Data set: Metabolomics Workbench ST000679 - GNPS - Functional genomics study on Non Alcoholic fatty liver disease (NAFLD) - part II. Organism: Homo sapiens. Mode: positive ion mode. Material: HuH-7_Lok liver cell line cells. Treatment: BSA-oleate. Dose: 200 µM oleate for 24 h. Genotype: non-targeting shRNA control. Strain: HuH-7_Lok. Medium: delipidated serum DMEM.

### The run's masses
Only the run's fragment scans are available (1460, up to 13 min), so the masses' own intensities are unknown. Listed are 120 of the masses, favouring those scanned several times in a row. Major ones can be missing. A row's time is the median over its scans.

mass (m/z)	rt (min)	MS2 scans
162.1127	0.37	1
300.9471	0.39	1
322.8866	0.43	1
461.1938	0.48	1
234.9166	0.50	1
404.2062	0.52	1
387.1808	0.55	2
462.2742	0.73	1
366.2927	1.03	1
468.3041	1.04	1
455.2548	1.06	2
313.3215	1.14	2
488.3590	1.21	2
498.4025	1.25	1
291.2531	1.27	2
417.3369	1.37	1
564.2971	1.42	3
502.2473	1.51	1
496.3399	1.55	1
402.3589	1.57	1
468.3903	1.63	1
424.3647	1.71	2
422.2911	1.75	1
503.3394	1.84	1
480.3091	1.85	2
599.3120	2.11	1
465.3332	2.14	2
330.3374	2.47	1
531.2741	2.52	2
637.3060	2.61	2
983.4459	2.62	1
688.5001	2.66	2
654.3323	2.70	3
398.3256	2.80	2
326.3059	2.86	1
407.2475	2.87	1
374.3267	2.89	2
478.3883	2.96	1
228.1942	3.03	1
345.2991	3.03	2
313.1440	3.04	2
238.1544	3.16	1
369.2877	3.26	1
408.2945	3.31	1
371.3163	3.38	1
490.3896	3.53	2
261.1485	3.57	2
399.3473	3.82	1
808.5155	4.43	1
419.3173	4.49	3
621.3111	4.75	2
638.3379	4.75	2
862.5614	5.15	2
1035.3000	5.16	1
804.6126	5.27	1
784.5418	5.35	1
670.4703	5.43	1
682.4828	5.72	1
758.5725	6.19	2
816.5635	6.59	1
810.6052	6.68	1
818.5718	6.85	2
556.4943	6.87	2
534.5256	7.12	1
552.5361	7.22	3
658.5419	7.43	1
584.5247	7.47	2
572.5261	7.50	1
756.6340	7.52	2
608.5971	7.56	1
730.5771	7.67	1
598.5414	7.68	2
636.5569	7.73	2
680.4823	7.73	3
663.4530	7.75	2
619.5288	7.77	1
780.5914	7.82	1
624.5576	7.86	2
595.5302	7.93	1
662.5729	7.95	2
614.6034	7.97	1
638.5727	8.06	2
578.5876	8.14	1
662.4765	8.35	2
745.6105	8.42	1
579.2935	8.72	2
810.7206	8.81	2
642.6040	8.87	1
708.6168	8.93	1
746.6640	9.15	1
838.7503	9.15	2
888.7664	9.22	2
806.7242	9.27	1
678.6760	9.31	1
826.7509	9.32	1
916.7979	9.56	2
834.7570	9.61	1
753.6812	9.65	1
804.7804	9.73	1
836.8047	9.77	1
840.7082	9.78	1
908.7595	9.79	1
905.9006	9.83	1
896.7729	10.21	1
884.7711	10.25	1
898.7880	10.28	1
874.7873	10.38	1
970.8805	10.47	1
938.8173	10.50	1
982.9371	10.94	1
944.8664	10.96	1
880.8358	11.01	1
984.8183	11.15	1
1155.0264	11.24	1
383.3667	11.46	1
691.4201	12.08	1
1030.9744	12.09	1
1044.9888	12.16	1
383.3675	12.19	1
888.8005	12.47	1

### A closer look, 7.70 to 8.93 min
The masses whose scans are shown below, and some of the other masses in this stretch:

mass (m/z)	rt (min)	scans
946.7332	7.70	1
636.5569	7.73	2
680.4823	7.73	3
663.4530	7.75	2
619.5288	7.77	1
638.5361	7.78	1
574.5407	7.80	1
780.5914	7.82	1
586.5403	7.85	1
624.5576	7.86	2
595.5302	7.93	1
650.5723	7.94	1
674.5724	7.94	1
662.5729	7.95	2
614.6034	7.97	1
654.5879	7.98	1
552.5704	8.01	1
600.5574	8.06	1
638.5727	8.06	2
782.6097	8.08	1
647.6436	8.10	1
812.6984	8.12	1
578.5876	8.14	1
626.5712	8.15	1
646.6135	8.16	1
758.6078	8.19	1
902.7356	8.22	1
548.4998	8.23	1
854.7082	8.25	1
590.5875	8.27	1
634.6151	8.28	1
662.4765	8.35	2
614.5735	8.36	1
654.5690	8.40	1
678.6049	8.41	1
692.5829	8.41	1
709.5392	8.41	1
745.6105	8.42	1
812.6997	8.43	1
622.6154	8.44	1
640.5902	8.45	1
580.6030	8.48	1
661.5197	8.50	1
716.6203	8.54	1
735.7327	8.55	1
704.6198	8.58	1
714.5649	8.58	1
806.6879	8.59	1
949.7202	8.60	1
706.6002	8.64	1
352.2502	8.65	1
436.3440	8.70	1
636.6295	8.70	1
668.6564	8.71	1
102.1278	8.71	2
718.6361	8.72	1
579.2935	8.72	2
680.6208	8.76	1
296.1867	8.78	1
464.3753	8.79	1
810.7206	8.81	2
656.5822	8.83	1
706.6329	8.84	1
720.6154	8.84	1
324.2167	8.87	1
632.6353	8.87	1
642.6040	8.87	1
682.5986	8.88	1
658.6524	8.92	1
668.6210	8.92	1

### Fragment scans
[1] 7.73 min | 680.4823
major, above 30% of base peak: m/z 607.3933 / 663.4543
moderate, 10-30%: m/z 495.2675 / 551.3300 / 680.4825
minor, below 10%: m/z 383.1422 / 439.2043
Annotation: Precursor loses NH3 to 663.4543. [M+NH4]+ of C42H63O4P, probably Tris(2,4-di-tert-butylphenyl)phosphate, CC(C)(C)c1ccc(OP(=O)(Oc2ccc(C(C)(C)C)cc2C(C)(C)C)Oc2ccc(C(C)(C)C)cc2C(C)(C)C)c(C(C)(C)C)c1. Confidence 0.73.
Possible structures for C42H63O4P [M+NH4]+ (probability): Tris(2,4-di-tert-butylphenyl)phosphate, CC(C)(C)c1ccc(OP(=O)(Oc2ccc(C(C)(C)C)cc2C(C)(C)C)Oc2ccc(C(C)(C)C)cc2C(C)(C)C)c(C(C)(C)C)c1: 0.73; tris(3,5-ditert-butylphenyl) phosphate, CC(C)(C)c1cc(OP(=O)(Oc2cc(C(C)(C)C)cc(C(C)(C)C)c2)Oc2cc(C(C)(C)C)cc(C(C)(C)C)c2)cc(C(C)(C)C)c1: 0.04; not listed: 0.23

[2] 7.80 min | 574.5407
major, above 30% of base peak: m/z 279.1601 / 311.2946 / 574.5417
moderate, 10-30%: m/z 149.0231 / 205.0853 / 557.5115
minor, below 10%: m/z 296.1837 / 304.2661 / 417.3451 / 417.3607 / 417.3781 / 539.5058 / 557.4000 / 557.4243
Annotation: Assigned product ions: 557.5115 C34H69O5+, 311.2946 C20H39O2+. C34H72NO5+; most likely C34H68O5 as [M+NH4]+. No structure assigned. Confidence 0.98.
Possible structures for C34H68O5 [M+NH4]+ (probability): 2-[2-(2-decoxyethoxy)ethoxy]ethyl octadecanoate, CCCCCCCCCCCCCCCCCC(=O)OCCOCCOCCOCCCCCCCCCC: 0.46; hexadecyl 4-[2-(2-decoxyethoxy)ethoxy]butanoate, CCCCCCCCCCCCCCCCOC(=O)CCCOCCOCCOCCCCCCCCCC: 0.06; 2-hexyldecyl 4-[2-(2-decoxyethoxy)ethoxy]butanoate, CCCCCCCCCCOCCOCCOCCCC(=O)OCC(CCCCCC)CCCCCCCC: 0.05; not listed: 0.43

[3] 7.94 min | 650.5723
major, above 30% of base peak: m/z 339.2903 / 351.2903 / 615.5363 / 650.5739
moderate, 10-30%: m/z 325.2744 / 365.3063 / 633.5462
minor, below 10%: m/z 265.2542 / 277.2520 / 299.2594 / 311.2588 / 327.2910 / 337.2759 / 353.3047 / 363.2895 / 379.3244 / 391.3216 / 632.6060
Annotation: Level 3: DG 18:1_19:2 | C40H72O5 | [M+NH4]+.

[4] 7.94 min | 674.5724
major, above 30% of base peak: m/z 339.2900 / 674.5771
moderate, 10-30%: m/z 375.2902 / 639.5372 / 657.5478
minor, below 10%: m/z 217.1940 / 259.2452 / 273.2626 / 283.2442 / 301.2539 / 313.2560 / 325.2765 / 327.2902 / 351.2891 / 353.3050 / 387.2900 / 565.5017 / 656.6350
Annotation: Fragment formulas: 657.5478 C42H73O5+, 639.5372 C42H71O4+, 375.2902 C24H39O3+, 339.2900 C21H39O3+. Fragments are those of a diacylglycerol. Mass fits DG 18:1_21:4, C42H72O5, as [M+NH4]+. Double-bond positions are not determined.

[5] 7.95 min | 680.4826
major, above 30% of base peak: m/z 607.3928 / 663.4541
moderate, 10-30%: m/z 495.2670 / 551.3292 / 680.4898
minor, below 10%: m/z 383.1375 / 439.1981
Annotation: Precursor loses NH3 to 663.4541. [M+NH4]+ of C42H63O4P, probably Tris(2,4-di-tert-butylphenyl)phosphate, CC(C)(C)c1ccc(OP(=O)(Oc2ccc(C(C)(C)C)cc2C(C)(C)C)Oc2ccc(C(C)(C)C)cc2C(C)(C)C)c(C(C)(C)C)c1. Confidence 0.73.
Possible structures for C42H63O4P [M+NH4]+ (probability): Tris(2,4-di-tert-butylphenyl)phosphate, CC(C)(C)c1ccc(OP(=O)(Oc2ccc(C(C)(C)C)cc2C(C)(C)C)Oc2ccc(C(C)(C)C)cc2C(C)(C)C)c(C(C)(C)C)c1: 0.73; tris(3,5-ditert-butylphenyl) phosphate, CC(C)(C)c1cc(OP(=O)(Oc2cc(C(C)(C)C)cc(C(C)(C)C)c2)Oc2cc(C(C)(C)C)cc(C(C)(C)C)c2)cc(C(C)(C)C)c1: 0.04; not listed: 0.23

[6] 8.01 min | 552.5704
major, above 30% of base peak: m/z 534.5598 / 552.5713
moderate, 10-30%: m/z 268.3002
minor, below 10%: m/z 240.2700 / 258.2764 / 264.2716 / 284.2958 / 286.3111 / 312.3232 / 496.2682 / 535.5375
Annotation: Peaks explained: 534.5598 C36H72NO+, 284.2958 C18H38NO+, 268.3002 C18H38N+, 240.2700 C16H34N+. C36H74NO2+; most likely C36H73NO2 as [M+H]+. No structure assigned. Confidence 0.98.

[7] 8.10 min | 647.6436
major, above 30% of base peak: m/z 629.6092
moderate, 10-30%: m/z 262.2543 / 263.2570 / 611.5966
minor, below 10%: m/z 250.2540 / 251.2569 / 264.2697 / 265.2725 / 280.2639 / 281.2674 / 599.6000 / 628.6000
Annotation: Candidate ion formulas, none certain: C42H83N2O2+ 0.28. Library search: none.

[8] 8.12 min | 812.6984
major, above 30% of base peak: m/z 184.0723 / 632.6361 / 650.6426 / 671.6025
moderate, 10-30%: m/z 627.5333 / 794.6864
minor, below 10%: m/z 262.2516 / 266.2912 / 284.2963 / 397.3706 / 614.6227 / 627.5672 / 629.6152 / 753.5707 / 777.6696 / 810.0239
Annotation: Precursor loses H2O to 794.6864, C6H10O5 to 650.6426, C6H12O6 to 632.6361. Formula: undetermined. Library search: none.

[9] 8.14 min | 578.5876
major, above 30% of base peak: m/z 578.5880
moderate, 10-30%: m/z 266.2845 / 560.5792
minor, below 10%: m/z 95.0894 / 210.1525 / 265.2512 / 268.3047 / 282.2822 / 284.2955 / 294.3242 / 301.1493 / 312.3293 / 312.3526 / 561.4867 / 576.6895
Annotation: Ion formula C38H76NO2+; adduct and structure open. Confidence 1.00.

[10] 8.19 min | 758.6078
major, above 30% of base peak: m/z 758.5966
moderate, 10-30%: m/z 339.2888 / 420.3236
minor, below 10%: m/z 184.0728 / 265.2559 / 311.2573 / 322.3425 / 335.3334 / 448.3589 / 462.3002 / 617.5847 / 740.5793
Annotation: Ion formula C43H85NO7P+; adduct and structure open. Confidence 0.99.

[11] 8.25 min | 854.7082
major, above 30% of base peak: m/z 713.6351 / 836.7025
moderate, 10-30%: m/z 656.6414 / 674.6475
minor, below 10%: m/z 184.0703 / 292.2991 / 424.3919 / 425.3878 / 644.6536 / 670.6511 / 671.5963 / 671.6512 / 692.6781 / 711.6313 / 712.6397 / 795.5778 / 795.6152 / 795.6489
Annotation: Ion formula probably C50H96NO9+.

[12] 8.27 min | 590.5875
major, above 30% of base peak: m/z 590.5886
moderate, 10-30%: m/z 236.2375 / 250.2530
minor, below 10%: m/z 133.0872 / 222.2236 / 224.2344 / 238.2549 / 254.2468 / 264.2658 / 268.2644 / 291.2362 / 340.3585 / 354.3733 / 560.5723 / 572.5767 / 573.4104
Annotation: Ion formula C39H76NO2+; adduct and structure open. Confidence 0.99.

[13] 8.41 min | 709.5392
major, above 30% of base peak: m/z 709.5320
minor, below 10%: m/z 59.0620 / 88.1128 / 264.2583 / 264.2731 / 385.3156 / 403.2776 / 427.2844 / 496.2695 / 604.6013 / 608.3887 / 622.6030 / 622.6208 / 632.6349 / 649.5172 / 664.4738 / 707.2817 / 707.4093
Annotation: Precursor loses C2H4O2 to 649.5172. Low-mass fragments fit 88.1128 C5H14N+. Formula: undetermined. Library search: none.

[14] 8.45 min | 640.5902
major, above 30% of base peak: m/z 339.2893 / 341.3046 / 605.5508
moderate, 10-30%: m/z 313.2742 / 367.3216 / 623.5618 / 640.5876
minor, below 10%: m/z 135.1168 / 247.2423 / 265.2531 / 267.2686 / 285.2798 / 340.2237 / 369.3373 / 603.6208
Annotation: Lipid: DG 18:0_18:1 (C39H74O5, [M+NH4]+).

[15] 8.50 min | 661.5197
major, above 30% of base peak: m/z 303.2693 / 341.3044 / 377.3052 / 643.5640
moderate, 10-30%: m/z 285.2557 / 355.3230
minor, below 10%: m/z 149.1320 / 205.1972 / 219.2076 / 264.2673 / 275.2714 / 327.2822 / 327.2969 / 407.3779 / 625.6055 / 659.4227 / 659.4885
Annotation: Comes out with scan 14, and the two masses fit one molecule, C39H74O5, as [M+NH4]+ there and [M+K]+ here. The ion is then C39H74KO5+.

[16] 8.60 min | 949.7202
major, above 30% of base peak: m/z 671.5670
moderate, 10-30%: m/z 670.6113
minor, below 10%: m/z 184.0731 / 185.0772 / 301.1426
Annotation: Ion formula probably C56H98N2NaO8+. This ion alone may not settle the call. Confidence 0.62.

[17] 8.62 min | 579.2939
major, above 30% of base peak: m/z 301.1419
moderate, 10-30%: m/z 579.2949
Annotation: Ion formula probably C32H44NaO8+. A better scan would help confirm this. Confidence 0.80.

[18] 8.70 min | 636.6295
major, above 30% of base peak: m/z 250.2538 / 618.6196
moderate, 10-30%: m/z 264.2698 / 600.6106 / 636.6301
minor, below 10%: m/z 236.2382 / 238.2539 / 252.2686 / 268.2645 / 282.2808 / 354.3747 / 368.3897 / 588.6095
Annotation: Ion formula C41H82NO3+; adduct and structure open. Confidence 1.00.

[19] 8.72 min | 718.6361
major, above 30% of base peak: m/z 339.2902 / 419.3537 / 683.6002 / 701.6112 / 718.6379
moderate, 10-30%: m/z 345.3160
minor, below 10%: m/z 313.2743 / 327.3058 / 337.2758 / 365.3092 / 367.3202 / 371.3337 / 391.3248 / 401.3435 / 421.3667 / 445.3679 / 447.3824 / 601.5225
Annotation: Assigned product ions: 701.6112 C45H81O5+, 683.6002 C45H79O4+, 419.3537 C27H47O3+, 339.2902 C21H39O3+. The fragments point to diacylglycerol: DG 18:1_24:3, C45H80O5, [M+NH4]+.

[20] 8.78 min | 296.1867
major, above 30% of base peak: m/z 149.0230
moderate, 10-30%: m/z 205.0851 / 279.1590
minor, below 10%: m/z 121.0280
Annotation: Precursor loses NH3 to 279.1590. Peaks explained: 279.1590 C16H23O4+, 149.0230 C8H5O3+. Likely Dibutyl phthalate, CCCCOC(=O)c1ccccc1C(=O)OCCCC or a close isomer (C16H22O4, [M+NH4]+). Confidence 0.90.
Possible structures for C16H22O4 [M+NH4]+ (probability): Dibutyl phthalate, CCCCOC(=O)c1ccccc1C(=O)OCCCC: 0.45; Diisobutyl phthalate, CC(C)COC(=O)c1ccccc1C(=O)OCC(C)C: 0.03; not listed: 0.52

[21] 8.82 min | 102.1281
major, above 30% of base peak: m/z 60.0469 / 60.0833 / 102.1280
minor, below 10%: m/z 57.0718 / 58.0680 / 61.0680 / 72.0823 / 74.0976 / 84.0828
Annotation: Ion formula probably C6H16N+.

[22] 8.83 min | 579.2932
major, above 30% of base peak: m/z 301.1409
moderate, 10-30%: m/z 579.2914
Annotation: Appears at about the same time as scan 20, and the two masses fit one molecule, C16H22O4, as [M+NH4]+ there and [2M+Na]+ here. The ion is then C32H44NaO8+.

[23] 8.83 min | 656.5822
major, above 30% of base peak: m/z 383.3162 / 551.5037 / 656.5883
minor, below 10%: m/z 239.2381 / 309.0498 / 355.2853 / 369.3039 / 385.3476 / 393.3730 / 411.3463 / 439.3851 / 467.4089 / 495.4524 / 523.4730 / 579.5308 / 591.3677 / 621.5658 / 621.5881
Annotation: Fragment formulas: 551.5037 C35H67O4+, 411.3463 C25H47O4+, 383.3162 C23H43O4+, 355.2853 C21H39O4+. [M+NH4]+ of TG 36:0, C39H74O6 (rule-based lipid annotation).

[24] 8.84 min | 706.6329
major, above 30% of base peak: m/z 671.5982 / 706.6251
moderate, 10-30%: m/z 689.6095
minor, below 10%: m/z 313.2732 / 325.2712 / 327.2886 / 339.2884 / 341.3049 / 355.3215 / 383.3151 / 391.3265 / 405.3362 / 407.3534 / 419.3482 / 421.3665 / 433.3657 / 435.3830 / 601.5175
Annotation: Candidate ion formulas, none certain: C44H84NO5+ 0.63. If right, neutral C44H80O5, [M+NH4]+. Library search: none.

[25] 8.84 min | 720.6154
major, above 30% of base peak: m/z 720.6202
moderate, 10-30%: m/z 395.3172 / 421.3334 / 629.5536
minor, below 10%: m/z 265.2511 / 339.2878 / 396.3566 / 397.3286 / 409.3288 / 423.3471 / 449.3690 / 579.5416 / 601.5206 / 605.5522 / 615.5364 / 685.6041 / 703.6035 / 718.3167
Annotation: Precursor loses C3H9NO2 to 629.5536. Candidate ion formulas, none certain: C44H82NO6+ 0.77. If C44H82NO6+: fragment formulas: 615.5364 C40H71O4+, 605.5522 C39H73O4+, 601.5206 C39H69O4+, 423.3471 C26H47O4+, 421.3334 C26H45O4+, 395.3172 C24H43O4+. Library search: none. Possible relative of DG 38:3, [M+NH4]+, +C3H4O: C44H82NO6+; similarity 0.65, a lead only.

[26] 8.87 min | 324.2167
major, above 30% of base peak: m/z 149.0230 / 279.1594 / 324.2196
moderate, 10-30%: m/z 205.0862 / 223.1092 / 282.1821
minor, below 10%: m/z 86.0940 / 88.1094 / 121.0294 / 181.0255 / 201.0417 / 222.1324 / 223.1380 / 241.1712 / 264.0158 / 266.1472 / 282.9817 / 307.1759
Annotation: Precursor loses C2H7N to 279.1594. Candidate ion formulas, none certain: C18H30NO4+ 0.22. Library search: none.

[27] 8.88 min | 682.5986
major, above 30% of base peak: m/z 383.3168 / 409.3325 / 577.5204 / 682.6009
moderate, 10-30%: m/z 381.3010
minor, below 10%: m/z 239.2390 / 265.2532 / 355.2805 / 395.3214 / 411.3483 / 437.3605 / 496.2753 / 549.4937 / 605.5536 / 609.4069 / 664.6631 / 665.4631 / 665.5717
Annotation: C41H80NO6+; most likely C41H76O6 as [M+NH4]+. No structure assigned. Confidence 0.98.

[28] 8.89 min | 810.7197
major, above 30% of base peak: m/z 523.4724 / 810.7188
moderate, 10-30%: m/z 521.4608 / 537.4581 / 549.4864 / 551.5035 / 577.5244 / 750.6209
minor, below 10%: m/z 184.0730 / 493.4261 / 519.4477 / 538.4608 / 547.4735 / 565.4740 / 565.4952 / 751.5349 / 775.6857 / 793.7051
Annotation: Ion formula probably C49H96NO7+. A better scan would help confirm this.

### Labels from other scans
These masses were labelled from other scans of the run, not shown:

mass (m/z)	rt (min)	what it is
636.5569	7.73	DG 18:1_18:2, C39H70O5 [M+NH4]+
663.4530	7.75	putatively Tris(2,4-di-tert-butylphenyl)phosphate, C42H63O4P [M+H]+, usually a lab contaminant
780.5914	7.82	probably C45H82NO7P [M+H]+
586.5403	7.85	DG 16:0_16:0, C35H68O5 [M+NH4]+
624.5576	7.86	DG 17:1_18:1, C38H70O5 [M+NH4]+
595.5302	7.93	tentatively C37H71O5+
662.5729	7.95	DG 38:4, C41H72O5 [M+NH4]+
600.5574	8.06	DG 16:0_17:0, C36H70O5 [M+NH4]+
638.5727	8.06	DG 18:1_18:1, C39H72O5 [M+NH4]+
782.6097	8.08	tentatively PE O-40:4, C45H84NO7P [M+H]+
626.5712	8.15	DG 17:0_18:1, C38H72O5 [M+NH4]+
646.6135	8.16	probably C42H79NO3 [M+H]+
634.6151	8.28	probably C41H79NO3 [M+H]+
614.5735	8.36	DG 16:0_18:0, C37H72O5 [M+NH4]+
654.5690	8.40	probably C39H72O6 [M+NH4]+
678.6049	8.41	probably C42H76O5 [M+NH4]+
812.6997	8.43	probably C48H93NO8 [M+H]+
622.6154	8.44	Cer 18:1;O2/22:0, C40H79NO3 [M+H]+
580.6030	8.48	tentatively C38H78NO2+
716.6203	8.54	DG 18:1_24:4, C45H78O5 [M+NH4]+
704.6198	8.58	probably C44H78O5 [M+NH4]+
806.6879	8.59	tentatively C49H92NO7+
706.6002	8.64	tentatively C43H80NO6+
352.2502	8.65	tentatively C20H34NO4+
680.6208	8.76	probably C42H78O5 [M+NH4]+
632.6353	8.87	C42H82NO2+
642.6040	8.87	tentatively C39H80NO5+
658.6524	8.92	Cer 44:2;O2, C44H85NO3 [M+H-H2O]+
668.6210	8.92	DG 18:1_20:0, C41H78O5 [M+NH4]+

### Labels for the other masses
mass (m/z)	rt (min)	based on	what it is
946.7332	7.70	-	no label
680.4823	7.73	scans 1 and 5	likely Tris(2,4-di-tert-butylphenyl)phosphate, C42H63O4P [M+NH4]+, usually a lab contaminant
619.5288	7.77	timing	probably [M+H]+ of the molecule that gives 636.5569 (DG 18:1_18:2)
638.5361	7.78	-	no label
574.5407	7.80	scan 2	probably C34H68O5 [M+NH4]+
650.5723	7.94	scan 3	DG 18:1_19:2, C40H72O5 [M+NH4]+
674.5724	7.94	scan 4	DG 18:1_21:4, C42H72O5 [M+NH4]+
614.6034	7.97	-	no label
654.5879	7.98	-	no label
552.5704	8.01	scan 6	probably C36H73NO2 [M+H]+
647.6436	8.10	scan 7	no label
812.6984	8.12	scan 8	no label
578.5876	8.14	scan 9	C38H76NO2+
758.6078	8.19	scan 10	C43H85NO7P+
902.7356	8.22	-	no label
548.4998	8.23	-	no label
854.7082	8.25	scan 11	tentatively C50H96NO9+
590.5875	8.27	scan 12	C39H76NO2+
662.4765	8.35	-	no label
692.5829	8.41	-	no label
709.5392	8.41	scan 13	no label
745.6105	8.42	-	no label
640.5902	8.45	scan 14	DG 18:0_18:1, C39H74O5 [M+NH4]+
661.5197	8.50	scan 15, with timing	probably [M+K]+ of the molecule that gives 640.5902 (DG 18:0_18:1)
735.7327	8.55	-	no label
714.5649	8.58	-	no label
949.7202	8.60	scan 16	tentatively C56H98N2NaO8+
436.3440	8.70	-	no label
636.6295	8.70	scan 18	C41H82NO3+
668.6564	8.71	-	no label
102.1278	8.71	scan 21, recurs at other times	tentatively C6H16N+ (perhaps background, or a peak's tail)
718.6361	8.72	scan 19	DG 18:1_24:3, C45H80O5 [M+NH4]+
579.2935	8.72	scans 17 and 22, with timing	probably [2M+Na]+ of the molecule that gives 296.1867 (likely Dibutyl phthalate or an isomer), usually a lab contaminant
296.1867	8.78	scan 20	likely Dibutyl phthalate or an isomer, C16H22O4 [M+NH4]+, usually a lab contaminant
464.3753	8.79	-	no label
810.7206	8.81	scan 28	tentatively C49H96NO7+
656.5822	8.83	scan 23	TG 36:0, C39H74O6 [M+NH4]+
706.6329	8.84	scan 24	no label
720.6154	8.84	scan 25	no label
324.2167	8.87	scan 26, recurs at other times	no label (perhaps background, or a peak's tail)
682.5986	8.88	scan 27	probably C41H76O6 [M+NH4]+

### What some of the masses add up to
- At 7.73 min, 2 masses probably come from one molecule, DG 18:1_18:2 (C39H70O5): 636.5569 [M+NH4]+ and 619.5288 [M+H]+.
- At 8.45 min, 2 masses probably come from one molecule, DG 18:0_18:1 (C39H74O5): 640.5902 [M+NH4]+ and 661.5197 [M+K]+.
- At 8.78 min, 2 masses probably come from one molecule, likely Dibutyl phthalate or an isomer (C16H22O4), usually a lab contaminant: 296.1867 [M+NH4]+ and 579.2935 [2M+Na]+.